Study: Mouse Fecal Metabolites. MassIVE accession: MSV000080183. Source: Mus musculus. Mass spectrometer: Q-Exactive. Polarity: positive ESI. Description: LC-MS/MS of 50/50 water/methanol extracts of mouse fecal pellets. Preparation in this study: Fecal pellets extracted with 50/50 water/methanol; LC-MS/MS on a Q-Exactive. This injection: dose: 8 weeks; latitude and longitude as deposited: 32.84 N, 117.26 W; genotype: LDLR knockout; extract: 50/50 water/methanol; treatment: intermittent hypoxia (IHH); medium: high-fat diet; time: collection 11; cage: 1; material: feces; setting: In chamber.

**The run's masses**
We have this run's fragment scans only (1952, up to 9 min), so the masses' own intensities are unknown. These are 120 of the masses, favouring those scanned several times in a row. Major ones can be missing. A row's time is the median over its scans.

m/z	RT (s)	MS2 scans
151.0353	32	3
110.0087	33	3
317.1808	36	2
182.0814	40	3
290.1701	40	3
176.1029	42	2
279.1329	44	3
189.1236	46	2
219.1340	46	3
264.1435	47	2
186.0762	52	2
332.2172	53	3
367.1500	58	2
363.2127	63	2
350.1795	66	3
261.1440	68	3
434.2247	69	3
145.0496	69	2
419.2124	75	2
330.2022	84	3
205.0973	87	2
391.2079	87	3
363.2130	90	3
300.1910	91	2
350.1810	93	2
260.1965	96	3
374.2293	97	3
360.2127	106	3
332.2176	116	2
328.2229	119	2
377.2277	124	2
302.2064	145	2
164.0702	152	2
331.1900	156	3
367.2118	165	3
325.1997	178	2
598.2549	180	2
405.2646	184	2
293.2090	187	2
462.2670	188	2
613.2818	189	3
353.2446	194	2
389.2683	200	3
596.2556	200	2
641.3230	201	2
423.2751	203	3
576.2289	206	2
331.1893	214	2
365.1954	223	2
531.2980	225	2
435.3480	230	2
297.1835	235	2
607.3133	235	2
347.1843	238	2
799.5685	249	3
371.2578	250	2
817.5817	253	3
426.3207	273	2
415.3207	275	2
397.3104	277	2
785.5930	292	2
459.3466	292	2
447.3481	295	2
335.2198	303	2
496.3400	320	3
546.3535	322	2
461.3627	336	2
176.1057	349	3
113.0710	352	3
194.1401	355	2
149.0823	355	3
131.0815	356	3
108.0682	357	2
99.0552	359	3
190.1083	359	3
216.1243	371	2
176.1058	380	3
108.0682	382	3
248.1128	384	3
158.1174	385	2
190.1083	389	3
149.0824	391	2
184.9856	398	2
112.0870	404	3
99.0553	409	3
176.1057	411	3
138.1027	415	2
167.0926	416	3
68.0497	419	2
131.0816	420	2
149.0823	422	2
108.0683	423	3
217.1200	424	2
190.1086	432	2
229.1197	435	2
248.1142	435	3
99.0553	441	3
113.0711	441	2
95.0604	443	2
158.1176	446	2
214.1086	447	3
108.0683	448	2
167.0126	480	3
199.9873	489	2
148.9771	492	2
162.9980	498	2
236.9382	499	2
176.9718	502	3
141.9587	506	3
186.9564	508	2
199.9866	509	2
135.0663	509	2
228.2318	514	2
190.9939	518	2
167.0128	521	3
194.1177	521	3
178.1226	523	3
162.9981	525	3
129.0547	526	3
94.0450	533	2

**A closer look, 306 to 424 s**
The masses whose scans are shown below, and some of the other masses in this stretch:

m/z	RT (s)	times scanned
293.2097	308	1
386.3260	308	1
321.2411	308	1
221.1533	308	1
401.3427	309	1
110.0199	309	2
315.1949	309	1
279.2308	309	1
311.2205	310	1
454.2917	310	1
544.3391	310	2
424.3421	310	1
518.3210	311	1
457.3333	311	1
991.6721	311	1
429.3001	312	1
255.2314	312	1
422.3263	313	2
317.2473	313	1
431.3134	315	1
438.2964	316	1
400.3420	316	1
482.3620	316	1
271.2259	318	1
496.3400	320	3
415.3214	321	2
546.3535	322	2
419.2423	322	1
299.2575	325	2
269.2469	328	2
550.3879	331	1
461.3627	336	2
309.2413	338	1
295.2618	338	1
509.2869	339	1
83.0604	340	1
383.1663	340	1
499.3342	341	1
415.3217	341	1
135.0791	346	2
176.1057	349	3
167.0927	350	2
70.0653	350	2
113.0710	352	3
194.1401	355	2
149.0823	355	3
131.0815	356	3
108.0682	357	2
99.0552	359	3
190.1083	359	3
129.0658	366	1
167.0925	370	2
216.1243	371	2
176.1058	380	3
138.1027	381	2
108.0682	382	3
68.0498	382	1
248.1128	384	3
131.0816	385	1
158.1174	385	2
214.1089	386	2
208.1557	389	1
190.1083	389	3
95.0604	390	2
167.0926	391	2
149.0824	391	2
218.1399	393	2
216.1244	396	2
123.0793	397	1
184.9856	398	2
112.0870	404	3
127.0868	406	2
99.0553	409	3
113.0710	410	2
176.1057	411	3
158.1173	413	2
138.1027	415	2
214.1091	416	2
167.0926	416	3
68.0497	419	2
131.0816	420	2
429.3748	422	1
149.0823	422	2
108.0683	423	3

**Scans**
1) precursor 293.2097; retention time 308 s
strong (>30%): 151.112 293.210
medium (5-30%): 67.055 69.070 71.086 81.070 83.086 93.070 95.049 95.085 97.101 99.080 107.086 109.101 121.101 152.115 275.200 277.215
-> Composition C18H29O3+; not identified further. Estimated probability 1.00.

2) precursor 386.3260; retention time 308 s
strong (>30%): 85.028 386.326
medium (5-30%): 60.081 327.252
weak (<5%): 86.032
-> Level 3: CAR 15:0 | C22H43NO4 | [M+H]+. The spectrum gives chain length, not branching or attachment site.

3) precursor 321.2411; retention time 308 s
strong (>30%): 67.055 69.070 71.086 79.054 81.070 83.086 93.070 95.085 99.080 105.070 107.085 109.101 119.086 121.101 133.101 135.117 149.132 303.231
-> Assigned ions: 303.231 C20H31O2+, 95.085 C7H11+, 93.070 C7H9+, 81.070 C6H9+. Ion C20H33O3+, likely [M+H]+ of C20H32O3; structure open. Estimated probability 0.82.

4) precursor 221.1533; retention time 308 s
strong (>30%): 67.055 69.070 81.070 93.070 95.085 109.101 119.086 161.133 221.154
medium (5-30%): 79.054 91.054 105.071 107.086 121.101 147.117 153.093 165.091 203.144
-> Composition C14H21O2+; not identified further. Estimated probability 0.99.

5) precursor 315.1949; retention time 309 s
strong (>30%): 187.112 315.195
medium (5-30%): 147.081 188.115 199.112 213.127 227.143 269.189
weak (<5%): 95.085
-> Losses: CH2O2 (formic acid (or H2O + CO)) to 269.189, C4H8O2 (C4H8O2) to 227.143. C20H26O3, seen as [M+H]+. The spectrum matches 1,4a-dimethyl-9-oxo-7-propan-2-yl-3,4,10,10a-tetrahydro-2H-phenanthrene-1-carboxylic acid, CC(C)c1ccc2c(c1)C(=O)CC1C(C)(C(=O)O)CCCC21C (MSI level 2).

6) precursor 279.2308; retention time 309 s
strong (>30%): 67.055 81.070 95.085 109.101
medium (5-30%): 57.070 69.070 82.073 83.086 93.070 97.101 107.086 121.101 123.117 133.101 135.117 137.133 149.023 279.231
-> Assigned ions: 123.117 C9H15+, 109.101 C8H13+, 95.085 C7H11+, 81.070 C6H9+, 69.070 C5H9+, 67.055 C5H7+. Composition C18H31O2+; not identified further. Estimated probability 1.00.

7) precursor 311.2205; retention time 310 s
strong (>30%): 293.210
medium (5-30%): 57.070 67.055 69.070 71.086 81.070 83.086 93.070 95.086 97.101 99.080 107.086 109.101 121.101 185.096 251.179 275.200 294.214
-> Fragment formulas: 293.210 C18H29O3+, 81.070 C6H9+. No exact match. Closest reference: FA 18:1;O2 ([M+H-H2O]+ 297.2424), shifted by +13.9793 (+O -H2). (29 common, 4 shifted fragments) That gives C18H31O4+. The formula is firmer than the structure.

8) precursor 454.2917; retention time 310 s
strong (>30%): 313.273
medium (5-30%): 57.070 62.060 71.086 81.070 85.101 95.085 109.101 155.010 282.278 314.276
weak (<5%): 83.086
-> lysophosphatidylethanolamine; LPE 16:0; C21H44NO7P; [M+H]+.

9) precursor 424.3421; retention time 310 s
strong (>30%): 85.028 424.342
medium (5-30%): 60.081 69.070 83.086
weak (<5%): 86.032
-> Peaks explained: 85.028 C4H5O2+, 83.086 C6H11+, 69.070 C5H9+, 60.081 C3H10N+. Composition C25H46NO4+; not identified further. Estimated probability 1.00.

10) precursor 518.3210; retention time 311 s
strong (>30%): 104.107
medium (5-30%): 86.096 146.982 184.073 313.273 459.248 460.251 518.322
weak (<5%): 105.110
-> Fragments: 459.248 C21H41NaO7P+, 313.273 C19H37O3+, 146.982 C2H5NaO4P+, 104.107 C5H14NO+, 86.096 C5H12N+. C24H50NO7P, seen as [M+Na]+: LPC 16:0. The spectrum gives chain length, not branching or attachment site.

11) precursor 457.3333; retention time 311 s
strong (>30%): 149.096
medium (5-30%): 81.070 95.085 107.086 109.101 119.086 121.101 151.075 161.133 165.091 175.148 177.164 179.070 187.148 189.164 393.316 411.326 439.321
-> Ion C29H45O4+, likely [M+H]+ of C29H44O4; structure open. Estimated probability 0.85.
Chance of each structure for C29H44O4 [M+H]+:
- 30-Norhederagenin, C=C1CCC2(C(=O)O)CCC3(C)C(=CCC4C5(C)CCC(O)C(C)(CO)C5CCC43C)C2C1: 0.11
- CC(C)=CCCC1=C2C(CC3(C)C2CC(O)C2C4(C)CCC(O)C(C)C4CCC23C)OC1=O: 0.04
- something else: 0.85

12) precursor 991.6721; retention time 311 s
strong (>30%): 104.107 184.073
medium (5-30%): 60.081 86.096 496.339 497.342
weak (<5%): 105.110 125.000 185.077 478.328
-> Elutes with scan 10, and the two masses fit one molecule, C24H50NO7P, as [M+Na]+ there and [2M+H]+ here. That would make the ion C48H101N2O14P2+.

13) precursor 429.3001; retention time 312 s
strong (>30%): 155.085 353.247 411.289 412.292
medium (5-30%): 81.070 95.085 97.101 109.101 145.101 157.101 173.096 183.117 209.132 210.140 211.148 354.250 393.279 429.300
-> Composition C27H41O4+; not identified further. Estimated probability 1.00.

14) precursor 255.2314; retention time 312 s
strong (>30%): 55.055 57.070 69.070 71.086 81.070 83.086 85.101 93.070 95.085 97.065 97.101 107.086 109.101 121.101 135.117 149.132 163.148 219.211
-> Composition C16H31O2+; not identified further. Estimated probability 1.00.

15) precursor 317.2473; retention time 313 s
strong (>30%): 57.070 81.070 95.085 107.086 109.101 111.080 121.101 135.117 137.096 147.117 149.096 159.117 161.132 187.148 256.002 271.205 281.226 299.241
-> Fragments: 281.226 C21H29+, 109.101 C8H13+, 107.086 C8H11+, 95.085 C7H11+. C21H32O2, [M+H]+: pregnenolone or an isomer (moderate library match). CC(=O)C1CCC2C3CC=C4CC(O)CCC4(C)C3CCC12C

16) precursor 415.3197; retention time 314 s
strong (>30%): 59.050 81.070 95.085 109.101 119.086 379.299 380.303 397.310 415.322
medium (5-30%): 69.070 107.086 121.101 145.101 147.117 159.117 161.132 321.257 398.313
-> Fragment formulas: 397.310 C27H41O2+, 379.299 C27H39O+, 59.050 C3H7O+. Tentative composition C27H43O3+. Estimated probability 0.89.
Chance of each structure for C27H42O3 [M+H]+:
- CC(C=CCC(C)(C)O)C1CCC2C3=CC=C4CC(O)CC(O)C4(C)C3CCC21C: 0.07
- CC(C=CCC(C)(C)O)C1CCC2C3C(=O)C=C4CC(O)CCC4(C)C3CCC12C: 0.04
- CC1=C(C=CC2=CCCC3(C)C2CCC3C(C)CCCC(C)(C)O)CC(O)CC1=O: 0.04
- something else: 0.85

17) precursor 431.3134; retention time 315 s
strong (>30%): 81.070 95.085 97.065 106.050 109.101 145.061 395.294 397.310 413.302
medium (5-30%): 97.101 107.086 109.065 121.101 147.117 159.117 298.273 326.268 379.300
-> Ion C22H43N2O6+, likely [M+H]+ of C22H42N2O6; structure open. Estimated probability 0.98. Class: Carboxylic acids and derivatives.
Chance of each structure for C22H42N2O6 [M+H]+:
- N-3-hydroxy-13-methyl-hexadecanoyl glycyl-serine, CC(C)CCCCCCCCCCCC(O)CC(=O)NCC(=O)NC(CO)C(=O)O: 0.17
- CCCCCCCCCCCCCCC(O)CC(=O)NCC(=O)NC(CO)C(=O)O (in silico): 0.03
- something else: 0.80

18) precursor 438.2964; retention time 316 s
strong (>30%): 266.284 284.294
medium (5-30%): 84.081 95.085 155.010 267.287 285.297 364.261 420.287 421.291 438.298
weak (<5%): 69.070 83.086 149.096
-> Assigned product ions: 420.287 C21H43NO5P+, 364.261 C18H39NO4P+, 284.294 C18H38NO+, 266.284 C18H36N+, 155.010 C3H8O5P+, 84.081 C5H10N+. Tentative: LPE O-16:1 (C21H44NO6P, [M+H]+).

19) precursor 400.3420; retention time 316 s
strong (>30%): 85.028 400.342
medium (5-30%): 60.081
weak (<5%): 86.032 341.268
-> Composition C23H46NO4+; not identified further. Estimated probability 1.00.

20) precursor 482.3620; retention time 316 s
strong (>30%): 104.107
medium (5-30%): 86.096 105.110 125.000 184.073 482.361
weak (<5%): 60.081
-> [M+H]+ of LPC O-16:0, C24H52NO6P; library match, given at the level the spectrum supports.

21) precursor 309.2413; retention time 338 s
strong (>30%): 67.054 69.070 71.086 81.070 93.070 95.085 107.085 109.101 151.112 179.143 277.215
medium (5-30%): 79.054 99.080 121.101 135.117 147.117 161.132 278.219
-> Mass differences fit CH4O to 277.215. Fragment formulas: 277.215 C18H29O2+, 151.112 C10H15O+, 93.070 C7H9+, 81.070 C6H9+. Likely the lipid FA 18:3;O methyl ester (C19H32O3, [M+H]+). Estimated probability 0.74.

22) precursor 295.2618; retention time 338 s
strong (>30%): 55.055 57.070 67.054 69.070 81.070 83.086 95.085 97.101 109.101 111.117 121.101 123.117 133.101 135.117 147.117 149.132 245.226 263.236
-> Mass differences fit CH4O to 263.236. A weak lead: FA 18:1;O methyl ester, C19H36O3, [M+H-H2O]+. Estimated probability 0.66.

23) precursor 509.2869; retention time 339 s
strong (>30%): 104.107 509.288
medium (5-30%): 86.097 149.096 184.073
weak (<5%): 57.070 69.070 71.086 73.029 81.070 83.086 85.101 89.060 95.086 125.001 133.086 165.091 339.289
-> By mass alone: 104.107 C5H14NO+, 95.086 C7H11+, 89.060 C4H9O2+, 86.097 C5H12N+, 57.070 C4H9+. Possible markers: 104.107 (choline). Formula: undetermined. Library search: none.

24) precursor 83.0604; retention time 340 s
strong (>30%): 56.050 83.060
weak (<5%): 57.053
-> Mass differences fit HCN to 56.050. Ion C4H7N2+, likely [M+H]+ of C4H6N2; structure open. Estimated probability 0.95.
Chance of each structure for C4H6N2 [M+H]+:
- Fomepizole, Cc1cn[nH]c1: 0.39
- 4-methylimidazole, Cc1cnc[nH]1: 0.09
- something else: 0.52

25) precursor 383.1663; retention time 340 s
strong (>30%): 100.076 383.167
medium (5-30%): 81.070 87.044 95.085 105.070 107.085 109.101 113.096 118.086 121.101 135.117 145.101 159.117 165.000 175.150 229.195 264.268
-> Likely iron adduct ion: FeC14H35N2O4S+. A better scan would help confirm this. Estimated probability 0.75.

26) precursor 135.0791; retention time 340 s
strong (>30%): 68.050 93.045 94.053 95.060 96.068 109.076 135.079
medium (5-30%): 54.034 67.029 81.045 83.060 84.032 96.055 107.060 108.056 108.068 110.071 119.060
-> By mass alone: 119.060 C7H7N2+, 107.060 C6H7N2+, 95.060 C5H7N2+, 93.045 C5H5N2+, 68.050 C4H6N+. Formula: undetermined. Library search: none.

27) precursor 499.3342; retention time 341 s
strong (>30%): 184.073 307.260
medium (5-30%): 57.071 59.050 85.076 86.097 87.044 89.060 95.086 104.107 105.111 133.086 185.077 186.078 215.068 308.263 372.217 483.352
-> By mass alone: 104.107 C5H14NO+, 89.060 C4H9O2+, 87.044 C4H7O2+, 85.076 C4H9N2+, 57.071 C4H9+. Possible markers: 104.107 (choline), 89.060 (polyethylene glycol unit). Formula: undetermined. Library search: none.

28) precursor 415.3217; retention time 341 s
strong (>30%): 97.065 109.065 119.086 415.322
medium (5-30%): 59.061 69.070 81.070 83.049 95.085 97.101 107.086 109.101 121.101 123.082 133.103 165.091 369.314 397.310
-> Mass differences fit H2O to 397.310. Tentatively Delta4-dafachronate, CC(CCCC(C)C1CCC2C3CCC4=CC(=O)CCC4(C)C3CCC12C)C(=O)O or a related isomer (C27H42O3, [M+H]+). Estimated probability 0.51. Class: Steroids and steroid derivatives.
Chance of each structure for C27H42O3 [M+H]+:
- Delta4-dafachronate, CC(CCCC(C)C1CCC2C3CCC4=CC(=O)CCC4(C)C3CCC12C)C(=O)O: 0.35
- CC(C)CCCC(C(=O)O)C1CCC2C3CCC4=CC(=O)CCC4(C)C3CCC12C (in silico): 0.05
- something else: 0.60

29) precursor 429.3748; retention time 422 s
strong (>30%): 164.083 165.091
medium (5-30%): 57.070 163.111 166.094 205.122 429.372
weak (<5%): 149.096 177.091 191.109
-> Ion C29H49O2+, likely [M+H]+ of C29H48O2; structure open. Estimated probability 0.72.

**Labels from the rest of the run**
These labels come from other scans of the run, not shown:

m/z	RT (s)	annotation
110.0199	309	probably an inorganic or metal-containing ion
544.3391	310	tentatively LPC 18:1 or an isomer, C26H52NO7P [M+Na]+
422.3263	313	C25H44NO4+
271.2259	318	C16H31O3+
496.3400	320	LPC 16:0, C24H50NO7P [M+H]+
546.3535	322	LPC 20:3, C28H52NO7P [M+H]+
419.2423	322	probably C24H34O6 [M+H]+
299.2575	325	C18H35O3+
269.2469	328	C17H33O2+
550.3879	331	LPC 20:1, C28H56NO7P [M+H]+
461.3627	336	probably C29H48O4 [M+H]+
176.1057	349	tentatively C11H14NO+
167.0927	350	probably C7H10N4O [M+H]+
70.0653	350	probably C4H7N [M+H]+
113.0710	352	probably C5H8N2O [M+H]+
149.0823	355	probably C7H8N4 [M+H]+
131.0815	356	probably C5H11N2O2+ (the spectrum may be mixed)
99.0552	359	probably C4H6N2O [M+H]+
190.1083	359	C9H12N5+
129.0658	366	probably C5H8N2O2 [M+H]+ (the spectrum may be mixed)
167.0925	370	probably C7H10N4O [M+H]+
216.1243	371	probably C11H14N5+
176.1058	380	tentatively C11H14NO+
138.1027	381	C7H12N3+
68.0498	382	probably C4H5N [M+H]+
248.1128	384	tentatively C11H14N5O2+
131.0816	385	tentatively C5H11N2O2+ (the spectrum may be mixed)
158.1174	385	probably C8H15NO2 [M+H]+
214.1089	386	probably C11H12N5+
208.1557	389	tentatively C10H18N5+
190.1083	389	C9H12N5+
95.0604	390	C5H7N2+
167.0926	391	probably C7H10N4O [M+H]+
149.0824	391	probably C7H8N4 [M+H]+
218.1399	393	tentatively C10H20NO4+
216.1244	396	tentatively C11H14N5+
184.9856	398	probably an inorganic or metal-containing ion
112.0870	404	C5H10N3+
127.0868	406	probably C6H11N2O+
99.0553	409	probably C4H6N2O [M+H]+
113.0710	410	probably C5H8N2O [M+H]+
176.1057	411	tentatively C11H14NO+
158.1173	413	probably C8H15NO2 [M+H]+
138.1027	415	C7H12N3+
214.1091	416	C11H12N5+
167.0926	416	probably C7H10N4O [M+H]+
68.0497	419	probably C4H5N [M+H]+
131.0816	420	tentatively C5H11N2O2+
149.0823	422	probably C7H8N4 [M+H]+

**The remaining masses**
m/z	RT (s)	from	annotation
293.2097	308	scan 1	C18H29O3+
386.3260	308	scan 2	CAR 15:0, C22H43NO4 [M+H]+
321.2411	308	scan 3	probably C20H32O3 [M+H]+
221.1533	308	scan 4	C14H21O2+
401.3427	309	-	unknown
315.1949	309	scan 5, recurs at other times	putatively 1,4a-dimethyl-9-oxo-7-propan-2-yl-3,4,10,10a-tetrahydro-2H-phenanthrene-1-carboxylic acid, C20H26O3 [M+H]+ (perhaps background, or a peak's tail)
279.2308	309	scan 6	C18H31O2+
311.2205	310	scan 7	C18H31O4+
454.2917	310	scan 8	LPE 16:0, C21H44NO7P [M+H]+
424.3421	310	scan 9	C25H46NO4+
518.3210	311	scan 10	putatively LPC 16:0, C24H50NO7P [M+Na]+
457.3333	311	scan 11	probably C29H44O4 [M+H]+
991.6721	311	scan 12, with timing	probably [2M+H]+ of the molecule that gives 518.3210 (putatively LPC 16:0)
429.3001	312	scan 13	C27H41O4+
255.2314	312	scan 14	C16H31O2+
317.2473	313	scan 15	tentatively pregnenolone or an isomer, C21H32O2 [M+H]+
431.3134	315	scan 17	probably C22H42N2O6 [M+H]+
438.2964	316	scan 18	tentatively LPE O-16:1 or an isomer, C21H44NO6P [M+H]+
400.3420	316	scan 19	C23H46NO4+
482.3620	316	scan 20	putatively LPC O-16:0, C24H52NO6P [M+H]+
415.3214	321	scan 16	tentatively C27H43O3+
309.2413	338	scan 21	likely FA 18:3;O methyl ester, C19H32O3 [M+H]+
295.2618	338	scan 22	tentatively FA 18:1;O methyl ester, C19H36O3 [M+H-H2O]+
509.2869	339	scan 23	unknown
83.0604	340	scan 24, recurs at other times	probably C4H6N2 [M+H]+ (perhaps background, or a peak's tail)
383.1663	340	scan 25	probably an iron adduct ion
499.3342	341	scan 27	unknown
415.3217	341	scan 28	tentatively Delta4-dafachronate or an isomer, C27H42O3 [M+H]+
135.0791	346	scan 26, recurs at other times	unknown (perhaps background, or a peak's tail)
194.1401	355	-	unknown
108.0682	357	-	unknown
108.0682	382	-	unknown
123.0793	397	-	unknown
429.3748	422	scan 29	probably C29H48O2 [M+H]+
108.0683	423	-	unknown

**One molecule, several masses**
- At 311 s, 2 masses probably come from one molecule, putatively LPC 16:0 (C24H50NO7P): 518.3210 [M+Na]+ and 991.6721 [2M+H]+.